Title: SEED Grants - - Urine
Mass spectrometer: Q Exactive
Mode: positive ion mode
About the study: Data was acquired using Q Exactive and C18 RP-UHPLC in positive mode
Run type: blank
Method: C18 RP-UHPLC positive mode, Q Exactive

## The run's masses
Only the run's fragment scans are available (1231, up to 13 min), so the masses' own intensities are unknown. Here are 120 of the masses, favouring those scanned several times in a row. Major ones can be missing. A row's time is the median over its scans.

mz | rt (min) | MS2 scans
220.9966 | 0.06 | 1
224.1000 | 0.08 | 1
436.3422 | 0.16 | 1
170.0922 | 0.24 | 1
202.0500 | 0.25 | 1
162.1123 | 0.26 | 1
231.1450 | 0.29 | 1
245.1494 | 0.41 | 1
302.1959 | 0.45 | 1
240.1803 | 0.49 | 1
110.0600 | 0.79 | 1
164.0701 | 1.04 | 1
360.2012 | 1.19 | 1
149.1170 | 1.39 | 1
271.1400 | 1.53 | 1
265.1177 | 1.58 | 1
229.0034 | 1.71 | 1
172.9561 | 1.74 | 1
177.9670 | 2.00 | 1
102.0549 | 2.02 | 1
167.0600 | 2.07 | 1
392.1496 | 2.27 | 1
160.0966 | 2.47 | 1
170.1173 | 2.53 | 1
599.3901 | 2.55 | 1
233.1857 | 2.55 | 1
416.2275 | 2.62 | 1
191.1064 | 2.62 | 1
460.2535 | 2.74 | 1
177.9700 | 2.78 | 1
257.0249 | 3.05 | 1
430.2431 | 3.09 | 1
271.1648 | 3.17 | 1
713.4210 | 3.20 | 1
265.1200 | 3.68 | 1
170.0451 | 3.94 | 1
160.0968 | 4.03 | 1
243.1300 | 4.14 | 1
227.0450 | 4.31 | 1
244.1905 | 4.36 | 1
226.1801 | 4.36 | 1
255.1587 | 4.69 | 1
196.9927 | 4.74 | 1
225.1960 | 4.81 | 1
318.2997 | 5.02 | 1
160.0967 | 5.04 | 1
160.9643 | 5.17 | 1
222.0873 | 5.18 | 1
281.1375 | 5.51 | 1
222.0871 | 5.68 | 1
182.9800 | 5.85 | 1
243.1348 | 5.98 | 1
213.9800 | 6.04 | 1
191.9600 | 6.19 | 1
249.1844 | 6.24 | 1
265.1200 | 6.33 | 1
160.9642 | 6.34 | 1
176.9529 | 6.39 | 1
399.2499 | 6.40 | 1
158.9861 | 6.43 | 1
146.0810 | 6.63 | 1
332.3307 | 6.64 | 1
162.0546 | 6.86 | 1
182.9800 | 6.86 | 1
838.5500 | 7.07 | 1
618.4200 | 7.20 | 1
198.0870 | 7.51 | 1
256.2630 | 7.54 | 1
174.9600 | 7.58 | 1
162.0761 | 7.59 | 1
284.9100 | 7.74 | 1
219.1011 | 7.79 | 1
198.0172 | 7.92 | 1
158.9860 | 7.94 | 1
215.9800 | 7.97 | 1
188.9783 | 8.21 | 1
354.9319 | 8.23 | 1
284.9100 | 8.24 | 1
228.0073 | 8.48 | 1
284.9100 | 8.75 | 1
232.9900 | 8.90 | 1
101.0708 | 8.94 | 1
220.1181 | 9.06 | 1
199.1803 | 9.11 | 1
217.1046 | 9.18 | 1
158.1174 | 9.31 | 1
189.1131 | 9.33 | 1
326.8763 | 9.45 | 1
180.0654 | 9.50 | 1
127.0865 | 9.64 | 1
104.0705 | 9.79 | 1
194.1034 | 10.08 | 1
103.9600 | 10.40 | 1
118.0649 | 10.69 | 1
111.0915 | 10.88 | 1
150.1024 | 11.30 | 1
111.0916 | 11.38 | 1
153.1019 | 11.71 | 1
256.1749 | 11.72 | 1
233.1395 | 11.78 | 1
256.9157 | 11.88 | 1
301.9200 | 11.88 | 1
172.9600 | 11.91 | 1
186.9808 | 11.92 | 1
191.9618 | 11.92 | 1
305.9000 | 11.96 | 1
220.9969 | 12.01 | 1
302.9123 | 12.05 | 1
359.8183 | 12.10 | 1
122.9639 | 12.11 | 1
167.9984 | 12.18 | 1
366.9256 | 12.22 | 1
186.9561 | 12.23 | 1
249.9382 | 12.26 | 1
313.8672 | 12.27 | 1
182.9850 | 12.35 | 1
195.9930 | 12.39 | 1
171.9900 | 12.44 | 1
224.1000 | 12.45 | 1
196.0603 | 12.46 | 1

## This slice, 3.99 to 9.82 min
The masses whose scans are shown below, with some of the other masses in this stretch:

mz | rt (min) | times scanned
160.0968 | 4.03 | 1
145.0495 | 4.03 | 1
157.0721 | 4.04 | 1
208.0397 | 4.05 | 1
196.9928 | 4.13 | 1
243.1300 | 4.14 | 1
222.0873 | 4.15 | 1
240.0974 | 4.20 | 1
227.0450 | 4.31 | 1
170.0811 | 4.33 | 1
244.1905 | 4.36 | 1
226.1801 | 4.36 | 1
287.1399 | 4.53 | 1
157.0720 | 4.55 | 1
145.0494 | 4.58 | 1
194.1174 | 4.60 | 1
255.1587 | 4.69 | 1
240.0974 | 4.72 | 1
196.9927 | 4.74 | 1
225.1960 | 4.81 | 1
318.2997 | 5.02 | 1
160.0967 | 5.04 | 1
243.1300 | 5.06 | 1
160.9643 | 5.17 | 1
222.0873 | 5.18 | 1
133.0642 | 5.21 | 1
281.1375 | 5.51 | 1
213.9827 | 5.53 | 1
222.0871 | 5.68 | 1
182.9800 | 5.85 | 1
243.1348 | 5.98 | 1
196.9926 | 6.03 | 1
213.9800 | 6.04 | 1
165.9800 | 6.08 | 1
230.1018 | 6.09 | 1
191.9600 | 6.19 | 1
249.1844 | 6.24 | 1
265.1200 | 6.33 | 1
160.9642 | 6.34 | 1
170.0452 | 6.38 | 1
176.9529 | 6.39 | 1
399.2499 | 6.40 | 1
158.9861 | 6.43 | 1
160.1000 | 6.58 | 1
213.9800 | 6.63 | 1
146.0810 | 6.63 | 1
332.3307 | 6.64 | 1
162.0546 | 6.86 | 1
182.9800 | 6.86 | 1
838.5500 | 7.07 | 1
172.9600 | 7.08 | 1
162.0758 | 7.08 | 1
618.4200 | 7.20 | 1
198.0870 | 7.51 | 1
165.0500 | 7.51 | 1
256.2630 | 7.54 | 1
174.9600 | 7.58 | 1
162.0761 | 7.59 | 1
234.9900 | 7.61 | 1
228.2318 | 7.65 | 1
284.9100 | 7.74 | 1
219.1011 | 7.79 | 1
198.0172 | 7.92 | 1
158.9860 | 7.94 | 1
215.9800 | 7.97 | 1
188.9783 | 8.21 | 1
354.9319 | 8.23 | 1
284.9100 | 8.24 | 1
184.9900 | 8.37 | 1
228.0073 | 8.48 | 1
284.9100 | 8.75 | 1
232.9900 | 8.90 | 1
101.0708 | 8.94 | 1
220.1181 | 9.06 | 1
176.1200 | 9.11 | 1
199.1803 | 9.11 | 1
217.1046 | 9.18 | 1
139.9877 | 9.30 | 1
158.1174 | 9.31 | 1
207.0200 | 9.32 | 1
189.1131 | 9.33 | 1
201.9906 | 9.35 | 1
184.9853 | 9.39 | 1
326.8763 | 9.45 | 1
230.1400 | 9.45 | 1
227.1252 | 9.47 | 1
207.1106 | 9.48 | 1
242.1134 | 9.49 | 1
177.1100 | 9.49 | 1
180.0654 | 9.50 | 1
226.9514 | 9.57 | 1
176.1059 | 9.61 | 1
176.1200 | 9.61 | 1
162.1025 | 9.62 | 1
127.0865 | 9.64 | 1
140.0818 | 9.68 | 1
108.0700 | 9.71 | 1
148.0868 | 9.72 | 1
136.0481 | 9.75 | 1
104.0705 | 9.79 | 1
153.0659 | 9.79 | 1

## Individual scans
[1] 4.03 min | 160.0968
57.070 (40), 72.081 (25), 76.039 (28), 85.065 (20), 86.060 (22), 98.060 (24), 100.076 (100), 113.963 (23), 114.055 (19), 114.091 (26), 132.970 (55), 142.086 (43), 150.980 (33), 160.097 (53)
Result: C7H14NO3+; most likely C7H13NO3 as [M+H]+. No structure assigned.
Chance of each structure for C7H13NO3 [M+H]+:
Gly-C5:0, CCCCC(=O)NCC(=O)O (8%)
Isovalerylglycine, CC(C)CC(=O)NCC(=O)O (4%)
2-methylbutyrylglycine, CCC(C)C(=O)NCC(=O)O (3%)
none of these (85%)
Annotated peaks:
57.070 = C4H9+ (C3H5NO3 lost)
72.081 = C4H10N+ (C3H4O3 lost)
76.039 = C2H6NO2+ (C5H8O lost)
85.065 = C5H9O+ (C2H5NO2 lost)
86.060 = C4H8NO+ (C3H6O2 lost)
98.060 = C5H8NO+ (C2H6O2 lost)
100.076 = C5H10NO+ (C2H4O2 lost)
114.055 = C5H8NO2+ (C2H6O lost)
114.091 = C6H12NO+ (CH2O2 lost)
142.086 = C7H12NO2+ (H2O lost)
160.097 = C7H14NO3+ precursor

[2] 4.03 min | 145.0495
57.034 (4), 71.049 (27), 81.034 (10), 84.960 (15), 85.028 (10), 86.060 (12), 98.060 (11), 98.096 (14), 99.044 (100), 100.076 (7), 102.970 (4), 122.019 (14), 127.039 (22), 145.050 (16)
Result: The ion is C6H9O4+.
Annotated peaks:
71.049 = C4H7O+ (C2H2O3 lost)
81.034 = C5H5O+ (CH2O2 + H2O lost)
85.028 = C4H5O2+ (C2H4O2 lost)
99.044 = C5H7O2+ (CH2O2 lost)
127.039 = C6H7O3+ (H2O lost)
145.050 = C6H9O4+ precursor

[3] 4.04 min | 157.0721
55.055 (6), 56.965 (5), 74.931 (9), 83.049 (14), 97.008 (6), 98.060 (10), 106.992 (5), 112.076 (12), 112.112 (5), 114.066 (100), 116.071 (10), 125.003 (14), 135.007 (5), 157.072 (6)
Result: C5H9N4O2+; most likely C5H8N4O2 as [M+H]+. No structure assigned.
Annotated peaks:
114.066 = C4H8N3O+ (HNCO lost)
157.072 = C5H9N4O2+ precursor

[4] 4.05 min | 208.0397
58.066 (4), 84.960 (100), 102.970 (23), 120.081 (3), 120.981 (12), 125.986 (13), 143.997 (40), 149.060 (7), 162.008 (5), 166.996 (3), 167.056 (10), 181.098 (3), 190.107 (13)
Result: Probably not a sample metabolite as such: calcium adduct ion, CaC7H10N3O2+.

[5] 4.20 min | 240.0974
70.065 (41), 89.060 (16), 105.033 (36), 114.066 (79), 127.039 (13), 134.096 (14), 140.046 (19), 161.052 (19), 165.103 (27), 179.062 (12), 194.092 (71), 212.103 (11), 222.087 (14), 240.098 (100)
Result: Ion formula probably C10H14N3O4+.
Annotated peaks:
70.065 = C4H8N+ (C6H6N2O4 lost)
89.060 = C4H9O2+ (C6H5N3O2 lost)
105.033 = C7H5O+ (C3H9N3O3 lost)
114.066 = C4H8N3O+ (C6H6O3 lost)
127.039 = C6H7O3+ (C4H7N3O lost)
134.096 = C9H12N+ (CH2N2O4 lost)
140.046 = C5H6N3O2+ (C5H8O2 lost)
165.103 = C9H13N2O+ (CHNO3 lost)
194.092 = C9H12N3O2+ (CH2O2 lost)
212.103 = C9H14N3O3+ (CO lost)
222.087 = C10H12N3O3+ (H2O lost)
240.098 = C10H14N3O4+ precursor

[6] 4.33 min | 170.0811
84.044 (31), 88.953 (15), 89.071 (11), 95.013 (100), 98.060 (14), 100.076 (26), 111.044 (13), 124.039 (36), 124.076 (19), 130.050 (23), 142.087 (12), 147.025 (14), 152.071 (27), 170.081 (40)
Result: The ion is C8H12NO3+.
Annotated peaks:
84.044 = C4H6NO+ (C4H6O2 lost)
95.013 = C5H3O2+ (C3H9NO lost)
98.060 = C5H8NO+ (C3H4O2 lost)
100.076 = C5H10NO+ (C3H2O2 lost)
111.044 = C6H7O2+ (C2H5NO lost)
124.039 = C6H6NO2+ (C2H6O lost)
124.076 = C7H10NO+ (CH2O2 lost)
130.050 = C5H8NO3+ (C3H4 lost)
142.087 = C7H12NO2+ (CO lost)
152.071 = C8H10NO2+ (H2O lost)
170.081 = C8H12NO3+ precursor

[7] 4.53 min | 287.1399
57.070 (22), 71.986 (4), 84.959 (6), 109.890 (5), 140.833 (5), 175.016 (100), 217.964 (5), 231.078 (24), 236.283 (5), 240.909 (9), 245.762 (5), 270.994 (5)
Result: Ion formula probably C16H24KO2+. This ion alone may not settle the call.
Annotated peaks:
57.070 = C4H9+
175.016 = C8H8KO2+ (C8H16 lost)
231.078 = C12H16KO2+ (C4H8 lost)

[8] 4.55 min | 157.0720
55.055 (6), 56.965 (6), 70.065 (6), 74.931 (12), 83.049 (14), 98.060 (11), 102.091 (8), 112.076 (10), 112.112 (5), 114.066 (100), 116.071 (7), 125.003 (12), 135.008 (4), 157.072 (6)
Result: C5H9N4O2+; most likely C5H8N4O2 as [M+H]+. No structure assigned.
Annotated peaks:
70.065 = C4H8N+ (CHN3O2 lost)
114.066 = C4H8N3O+ (HNCO lost)
157.072 = C5H9N4O2+ precursor

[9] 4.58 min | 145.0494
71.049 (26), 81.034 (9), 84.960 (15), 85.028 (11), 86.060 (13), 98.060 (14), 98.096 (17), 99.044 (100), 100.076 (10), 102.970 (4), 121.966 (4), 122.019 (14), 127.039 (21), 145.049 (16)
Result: The ion is C6H9O4+.
Annotated peaks:
71.049 = C4H7O+ (C2H2O3 lost)
81.034 = C5H5O+ (CH2O2 + H2O lost)
85.028 = C4H5O2+ (C2H4O2 lost)
99.044 = C5H7O2+ (CH2O2 lost)
127.039 = C6H7O3+ (H2O lost)
145.049 = C6H9O4+ precursor

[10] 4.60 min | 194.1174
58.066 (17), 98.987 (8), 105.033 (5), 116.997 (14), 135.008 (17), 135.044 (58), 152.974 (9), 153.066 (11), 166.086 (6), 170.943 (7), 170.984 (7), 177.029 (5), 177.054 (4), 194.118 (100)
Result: The ion is C11H16NO2+.
Annotated peaks:
58.066 = C3H8N+ (C8H8O2 lost)
105.033 = C7H5O+ (C4H11NO lost)
135.044 = C8H7O2+ (C3H9N lost)
166.086 = C9H12NO2+ (C2H4 lost)
194.118 = C11H16NO2+ precursor

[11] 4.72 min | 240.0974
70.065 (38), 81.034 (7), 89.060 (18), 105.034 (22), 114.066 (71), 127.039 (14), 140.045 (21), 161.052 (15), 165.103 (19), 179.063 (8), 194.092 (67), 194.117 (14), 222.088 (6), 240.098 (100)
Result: Ion formula probably C10H14N3O4+.
Annotated peaks:
70.065 = C4H8N+ (C6H6N2O4 lost)
81.034 = C5H5O+ (C5H9N3O3 lost)
89.060 = C4H9O2+ (C6H5N3O2 lost)
105.034 = C7H5O+ (C3H9N3O3 lost)
114.066 = C4H8N3O+ (C6H6O3 lost)
127.039 = C6H7O3+ (C4H7N3O lost)
140.045 = C5H6N3O2+ (C5H8O2 lost)
165.103 = C9H13N2O+ (CHNO3 lost)
194.092 = C9H12N3O2+ (CH2O2 lost)
222.088 = C10H12N3O3+ (H2O lost)
240.098 = C10H14N3O4+ precursor

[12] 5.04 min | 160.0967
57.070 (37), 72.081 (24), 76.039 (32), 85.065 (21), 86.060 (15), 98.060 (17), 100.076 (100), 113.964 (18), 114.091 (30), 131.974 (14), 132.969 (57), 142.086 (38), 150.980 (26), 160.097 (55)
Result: C7H14NO3+; most likely C7H13NO3 as [M+H]+. No structure assigned.
Chance of each structure for C7H13NO3 [M+H]+:
Gly-C5:0, CCCCC(=O)NCC(=O)O (8%)
Isovalerylglycine, CC(C)CC(=O)NCC(=O)O (4%)
2-methylbutyrylglycine, CCC(C)C(=O)NCC(=O)O (3%)
none of these (85%)
Annotated peaks:
57.070 = C4H9+ (C3H5NO3 lost)
72.081 = C4H10N+ (C3H4O3 lost)
76.039 = C2H6NO2+ (C5H8O lost)
85.065 = C5H9O+ (C2H5NO2 lost)
86.060 = C4H8NO+ (C3H6O2 lost)
98.060 = C5H8NO+ (C2H6O2 lost)
100.076 = C5H10NO+ (C2H4O2 lost)
114.091 = C6H12NO+ (CH2O2 lost)
142.086 = C7H12NO2+ (H2O lost)
160.097 = C7H14NO3+ precursor

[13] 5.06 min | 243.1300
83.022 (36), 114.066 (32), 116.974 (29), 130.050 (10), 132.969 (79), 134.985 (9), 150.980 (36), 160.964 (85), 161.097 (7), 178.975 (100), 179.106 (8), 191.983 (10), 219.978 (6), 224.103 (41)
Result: No confident formula. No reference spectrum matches.

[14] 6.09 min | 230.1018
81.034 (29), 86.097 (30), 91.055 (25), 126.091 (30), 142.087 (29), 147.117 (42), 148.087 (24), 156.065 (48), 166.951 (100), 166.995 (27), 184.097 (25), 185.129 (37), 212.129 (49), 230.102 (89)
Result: Mass differences fit CH2O2 to 184.097. Low-mass fragments fit 156.065 C7H10NO3+, 142.087 C7H12NO2+, 91.055 C7H7+, 86.097 C5H12N+, 81.034 C5H5O+. Possible markers: 91.055 (benzyl or tropylium), 86.097 (leucine or isoleucine immonium). No confident formula. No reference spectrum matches.

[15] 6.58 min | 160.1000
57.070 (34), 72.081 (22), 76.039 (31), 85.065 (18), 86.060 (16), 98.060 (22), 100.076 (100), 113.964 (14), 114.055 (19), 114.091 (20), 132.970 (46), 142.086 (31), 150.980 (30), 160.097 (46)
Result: No confident formula. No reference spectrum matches.

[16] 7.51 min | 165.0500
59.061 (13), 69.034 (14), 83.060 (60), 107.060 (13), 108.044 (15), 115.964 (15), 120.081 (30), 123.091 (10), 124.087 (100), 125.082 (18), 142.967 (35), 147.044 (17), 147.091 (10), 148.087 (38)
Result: Low-mass fragments fit 59.061 C2H7N2+. No confident formula. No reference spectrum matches.

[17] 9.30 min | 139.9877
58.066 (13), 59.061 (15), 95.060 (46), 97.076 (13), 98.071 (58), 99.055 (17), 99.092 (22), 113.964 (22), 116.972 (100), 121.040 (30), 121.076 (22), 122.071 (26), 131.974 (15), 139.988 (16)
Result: No confident formula. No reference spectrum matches.

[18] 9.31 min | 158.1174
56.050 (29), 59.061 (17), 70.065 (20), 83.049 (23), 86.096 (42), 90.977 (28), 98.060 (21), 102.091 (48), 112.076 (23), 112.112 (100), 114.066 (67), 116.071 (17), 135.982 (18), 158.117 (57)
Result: C8H16NO2+; most likely C8H15NO2 as [M+H]+. No structure assigned.
Annotated peaks:
56.050 = C3H6N+ (C5H10O2 lost)
70.065 = C4H8N+ (C4H8O2 lost)
83.049 = C5H7O+ (C3H9NO lost)
86.096 = C5H12N+ (C3H4O2 lost)
98.060 = C5H8NO+ (C3H8O lost)
102.091 = C5H12NO+ (C3H4O lost)
112.076 = C6H10NO+ (C2H6O lost)
112.112 = C7H14N+ (CH2O2 lost)
158.117 = C8H16NO2+ precursor

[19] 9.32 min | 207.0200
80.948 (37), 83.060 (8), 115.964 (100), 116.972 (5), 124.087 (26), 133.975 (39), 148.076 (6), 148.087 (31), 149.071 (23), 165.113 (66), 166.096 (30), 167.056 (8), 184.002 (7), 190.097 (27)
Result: No confident formula. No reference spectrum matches.

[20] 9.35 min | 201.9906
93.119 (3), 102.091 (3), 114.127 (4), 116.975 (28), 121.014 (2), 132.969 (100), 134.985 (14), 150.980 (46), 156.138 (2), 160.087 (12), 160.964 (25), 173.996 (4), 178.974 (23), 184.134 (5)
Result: Likely inorganic or metal-containing ion.

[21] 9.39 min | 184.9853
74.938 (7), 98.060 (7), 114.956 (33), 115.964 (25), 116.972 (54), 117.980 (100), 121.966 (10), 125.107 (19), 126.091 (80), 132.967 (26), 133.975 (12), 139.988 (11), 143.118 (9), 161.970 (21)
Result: Likely inorganic or metal-containing ion.

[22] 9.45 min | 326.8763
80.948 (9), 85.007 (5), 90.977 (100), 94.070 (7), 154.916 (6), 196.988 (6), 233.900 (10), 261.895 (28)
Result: Likely inorganic or metal-containing ion.

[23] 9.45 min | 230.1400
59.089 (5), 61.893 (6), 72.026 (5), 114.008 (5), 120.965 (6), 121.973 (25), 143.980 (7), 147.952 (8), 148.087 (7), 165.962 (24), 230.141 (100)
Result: Ion formula probably C12H16N5+. This ion alone may not settle the call.

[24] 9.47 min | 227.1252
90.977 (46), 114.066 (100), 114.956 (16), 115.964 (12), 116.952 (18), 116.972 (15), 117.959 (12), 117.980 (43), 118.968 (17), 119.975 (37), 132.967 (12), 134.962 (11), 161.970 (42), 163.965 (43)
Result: Likely inorganic or metal-containing ion.

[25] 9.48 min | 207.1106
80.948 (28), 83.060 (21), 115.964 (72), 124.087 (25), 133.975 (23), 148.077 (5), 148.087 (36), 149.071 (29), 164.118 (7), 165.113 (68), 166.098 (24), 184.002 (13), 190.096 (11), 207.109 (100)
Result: Low-mass fragments fit 166.098 C8H12N3O+, 165.113 C8H13N4+, 148.087 C8H10N3+, 83.060 C4H7N2+. No confident formula. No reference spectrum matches.

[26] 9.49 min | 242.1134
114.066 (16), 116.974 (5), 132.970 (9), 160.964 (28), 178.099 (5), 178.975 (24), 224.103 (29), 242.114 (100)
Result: Likely inorganic or metal-containing ion. A better scan would help confirm this.

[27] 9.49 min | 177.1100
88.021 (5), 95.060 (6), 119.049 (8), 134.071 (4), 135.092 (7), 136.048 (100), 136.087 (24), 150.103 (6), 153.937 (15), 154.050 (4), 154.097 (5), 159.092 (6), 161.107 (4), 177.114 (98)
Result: Low-mass fragments fit 95.060 C5H7N2+. No confident formula. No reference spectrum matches.

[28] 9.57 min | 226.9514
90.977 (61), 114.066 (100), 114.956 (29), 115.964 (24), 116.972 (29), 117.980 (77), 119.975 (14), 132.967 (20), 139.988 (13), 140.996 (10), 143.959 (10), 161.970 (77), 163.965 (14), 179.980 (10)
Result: Likely salt cluster ion.

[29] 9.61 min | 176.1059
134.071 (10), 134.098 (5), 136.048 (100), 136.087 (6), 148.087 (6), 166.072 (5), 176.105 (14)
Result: Low-mass fragments fit 148.087 C8H10N3+, 136.087 C7H10N3+, 134.071 C7H8N3+. No confident formula. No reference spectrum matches.

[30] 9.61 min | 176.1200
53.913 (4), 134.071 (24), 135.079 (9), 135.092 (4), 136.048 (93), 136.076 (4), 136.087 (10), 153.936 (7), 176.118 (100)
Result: C10H14N3+; most likely C10H13N3 as [M+H]+. No structure assigned.

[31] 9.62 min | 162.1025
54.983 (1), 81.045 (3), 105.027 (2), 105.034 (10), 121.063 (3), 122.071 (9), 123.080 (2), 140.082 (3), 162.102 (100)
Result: The ion is C9H12N3+.
Annotated peaks:
81.045 = C4H5N2+ (C5H7N lost)
121.063 = C6H7N3+•
122.071 = C6H8N3+ (C3H4 lost)
123.080 = C6H9N3+•
162.102 = C9H12N3+ precursor

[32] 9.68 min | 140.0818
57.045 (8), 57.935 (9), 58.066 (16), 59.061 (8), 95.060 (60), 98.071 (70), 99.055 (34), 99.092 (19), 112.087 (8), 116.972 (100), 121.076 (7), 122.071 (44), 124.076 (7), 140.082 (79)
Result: The ion is C6H10N3O+. Likely class: Organonitrogen compounds.
Annotated peaks:
57.045 = C2H5N2+ (C4H5NO lost)
58.066 = C3H8N+ (C3H2N2O lost)
59.061 = C2H7N2+ (C4H3NO lost)
95.060 = C5H7N2+ (CH3NO lost)
98.071 = C4H8N3+ (C2H2O lost)
99.055 = C4H7N2O+ (C2H3N lost)
112.087 = C5H10N3+ (CO lost)
122.071 = C6H8N3+ (H2O lost)
140.082 = C6H10N3O+ precursor

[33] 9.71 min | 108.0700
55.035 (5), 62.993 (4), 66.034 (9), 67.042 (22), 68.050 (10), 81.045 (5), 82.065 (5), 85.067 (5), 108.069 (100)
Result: Low-mass fragments fit 81.045 C4H5N2+, 68.050 C4H6N+, 66.034 C4H4N+. No confident formula. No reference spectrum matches.

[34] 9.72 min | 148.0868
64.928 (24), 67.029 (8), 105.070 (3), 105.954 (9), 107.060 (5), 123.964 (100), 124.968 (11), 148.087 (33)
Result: Ion formula probably C8H10N3+. Some main peaks are unassigned, so the spectrum may be mixed.

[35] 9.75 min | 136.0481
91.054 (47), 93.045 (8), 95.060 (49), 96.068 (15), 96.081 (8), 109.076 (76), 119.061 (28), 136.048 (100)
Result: No confident formula. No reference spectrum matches.

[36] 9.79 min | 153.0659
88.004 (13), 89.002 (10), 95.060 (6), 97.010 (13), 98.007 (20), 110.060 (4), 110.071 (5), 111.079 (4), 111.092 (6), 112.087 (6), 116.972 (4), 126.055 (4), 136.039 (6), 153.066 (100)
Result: C7H9N2O2+; most likely C7H8N2O2 as [M+H]+. No structure assigned.

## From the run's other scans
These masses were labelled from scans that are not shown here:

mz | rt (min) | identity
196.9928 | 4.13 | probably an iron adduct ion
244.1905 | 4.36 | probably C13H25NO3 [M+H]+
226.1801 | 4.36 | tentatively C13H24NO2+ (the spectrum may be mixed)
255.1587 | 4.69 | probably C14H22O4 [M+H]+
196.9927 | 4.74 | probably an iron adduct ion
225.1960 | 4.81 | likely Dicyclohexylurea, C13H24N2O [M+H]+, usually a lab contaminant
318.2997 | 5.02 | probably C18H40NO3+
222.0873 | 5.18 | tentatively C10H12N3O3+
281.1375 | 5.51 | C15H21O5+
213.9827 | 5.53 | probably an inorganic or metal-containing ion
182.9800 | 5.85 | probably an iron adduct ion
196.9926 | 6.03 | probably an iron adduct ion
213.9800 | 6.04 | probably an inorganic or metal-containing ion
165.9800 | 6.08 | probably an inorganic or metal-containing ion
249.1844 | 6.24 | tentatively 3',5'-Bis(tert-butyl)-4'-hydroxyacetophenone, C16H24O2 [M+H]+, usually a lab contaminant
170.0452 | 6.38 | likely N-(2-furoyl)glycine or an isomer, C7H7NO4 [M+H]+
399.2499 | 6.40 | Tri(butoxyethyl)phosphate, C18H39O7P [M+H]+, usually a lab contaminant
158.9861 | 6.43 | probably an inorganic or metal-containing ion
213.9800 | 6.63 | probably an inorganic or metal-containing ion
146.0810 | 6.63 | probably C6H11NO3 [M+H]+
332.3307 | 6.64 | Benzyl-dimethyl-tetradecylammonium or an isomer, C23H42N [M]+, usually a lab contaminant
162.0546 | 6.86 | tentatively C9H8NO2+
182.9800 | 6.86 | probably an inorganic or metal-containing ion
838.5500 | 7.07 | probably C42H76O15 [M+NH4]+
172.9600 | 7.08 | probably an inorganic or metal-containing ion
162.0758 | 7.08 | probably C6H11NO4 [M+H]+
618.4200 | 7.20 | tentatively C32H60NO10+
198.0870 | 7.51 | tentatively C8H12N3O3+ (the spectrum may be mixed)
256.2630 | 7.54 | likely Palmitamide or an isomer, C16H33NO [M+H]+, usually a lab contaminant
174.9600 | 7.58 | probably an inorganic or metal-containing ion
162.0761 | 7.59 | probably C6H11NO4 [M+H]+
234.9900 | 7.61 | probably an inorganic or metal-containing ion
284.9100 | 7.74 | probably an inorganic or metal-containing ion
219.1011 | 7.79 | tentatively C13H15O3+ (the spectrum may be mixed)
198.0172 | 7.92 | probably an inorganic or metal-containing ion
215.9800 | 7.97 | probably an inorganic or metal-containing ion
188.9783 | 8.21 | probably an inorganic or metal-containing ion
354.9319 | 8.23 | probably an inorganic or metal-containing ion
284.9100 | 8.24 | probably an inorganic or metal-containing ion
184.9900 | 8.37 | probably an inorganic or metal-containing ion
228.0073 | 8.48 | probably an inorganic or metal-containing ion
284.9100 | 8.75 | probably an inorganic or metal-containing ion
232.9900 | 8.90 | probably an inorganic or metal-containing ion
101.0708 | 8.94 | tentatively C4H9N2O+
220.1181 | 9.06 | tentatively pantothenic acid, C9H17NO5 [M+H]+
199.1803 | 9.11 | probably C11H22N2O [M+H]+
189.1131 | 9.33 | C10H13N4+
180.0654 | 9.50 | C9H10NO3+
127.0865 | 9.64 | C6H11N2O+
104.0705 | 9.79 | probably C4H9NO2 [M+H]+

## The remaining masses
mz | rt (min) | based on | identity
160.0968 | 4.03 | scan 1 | probably C7H13NO3 [M+H]+
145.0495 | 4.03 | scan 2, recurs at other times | C6H9O4+ (perhaps background, or a peak's tail)
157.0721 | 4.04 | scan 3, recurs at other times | probably C5H8N4O2 [M+H]+ (perhaps background, or a peak's tail)
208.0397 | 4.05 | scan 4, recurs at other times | probably a calcium adduct ion (perhaps background, or a peak's tail)
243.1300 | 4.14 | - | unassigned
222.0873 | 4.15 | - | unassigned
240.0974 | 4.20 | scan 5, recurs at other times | tentatively C10H14N3O4+ (perhaps background, or a peak's tail)
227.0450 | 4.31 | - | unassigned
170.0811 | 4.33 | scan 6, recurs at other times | C8H12NO3+ (perhaps background, or a peak's tail)
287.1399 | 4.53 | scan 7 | tentatively C16H24KO2+
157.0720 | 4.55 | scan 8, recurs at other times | probably C5H8N4O2 [M+H]+ (perhaps background, or a peak's tail)
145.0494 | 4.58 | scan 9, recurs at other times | C6H9O4+ (perhaps background, or a peak's tail)
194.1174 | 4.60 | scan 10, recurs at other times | C11H16NO2+ (perhaps background, or a peak's tail)
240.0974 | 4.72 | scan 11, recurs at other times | tentatively C10H14N3O4+ (perhaps background, or a peak's tail)
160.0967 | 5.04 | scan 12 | probably C7H13NO3 [M+H]+
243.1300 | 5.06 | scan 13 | unassigned
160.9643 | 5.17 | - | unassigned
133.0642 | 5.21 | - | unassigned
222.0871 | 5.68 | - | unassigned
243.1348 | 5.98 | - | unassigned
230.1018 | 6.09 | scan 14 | unassigned
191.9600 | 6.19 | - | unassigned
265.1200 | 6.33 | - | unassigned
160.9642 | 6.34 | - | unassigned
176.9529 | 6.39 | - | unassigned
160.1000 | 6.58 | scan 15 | unassigned
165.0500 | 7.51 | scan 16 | unassigned
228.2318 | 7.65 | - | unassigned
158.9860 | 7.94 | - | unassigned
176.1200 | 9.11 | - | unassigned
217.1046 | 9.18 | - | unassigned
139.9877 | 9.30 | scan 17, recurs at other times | unassigned (perhaps background, or a peak's tail)
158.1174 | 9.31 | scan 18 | probably C8H15NO2 [M+H]+
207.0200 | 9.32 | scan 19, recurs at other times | unassigned (perhaps background, or a peak's tail)
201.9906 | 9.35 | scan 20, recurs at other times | probably an inorganic or metal-containing ion (perhaps background, or a peak's tail)
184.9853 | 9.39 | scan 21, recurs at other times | probably an inorganic or metal-containing ion (perhaps background, or a peak's tail)
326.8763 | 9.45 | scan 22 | probably an inorganic or metal-containing ion
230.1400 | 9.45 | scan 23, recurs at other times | tentatively C12H16N5+ (perhaps background, or a peak's tail)
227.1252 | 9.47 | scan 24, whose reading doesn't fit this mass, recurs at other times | unassigned (perhaps background, or a peak's tail)
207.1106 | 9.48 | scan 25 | unassigned
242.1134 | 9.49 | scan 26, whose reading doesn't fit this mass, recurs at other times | unassigned (perhaps background, or a peak's tail)
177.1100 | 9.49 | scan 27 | unassigned
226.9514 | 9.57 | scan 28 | probably a salt cluster ion
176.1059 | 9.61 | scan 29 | unassigned
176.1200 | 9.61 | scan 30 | probably C10H13N3 [M+H]+
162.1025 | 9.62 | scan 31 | C9H12N3+
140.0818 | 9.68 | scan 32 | C6H10N3O+
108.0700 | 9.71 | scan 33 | unassigned
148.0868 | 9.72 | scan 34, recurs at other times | tentatively C8H10N3+ (the spectrum may be mixed) (perhaps background, or a peak's tail)
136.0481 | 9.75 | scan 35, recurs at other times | unassigned (perhaps background, or a peak's tail)
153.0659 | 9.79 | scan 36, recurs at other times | probably C7H8N2O2 [M+H]+ (perhaps background, or a peak's tail)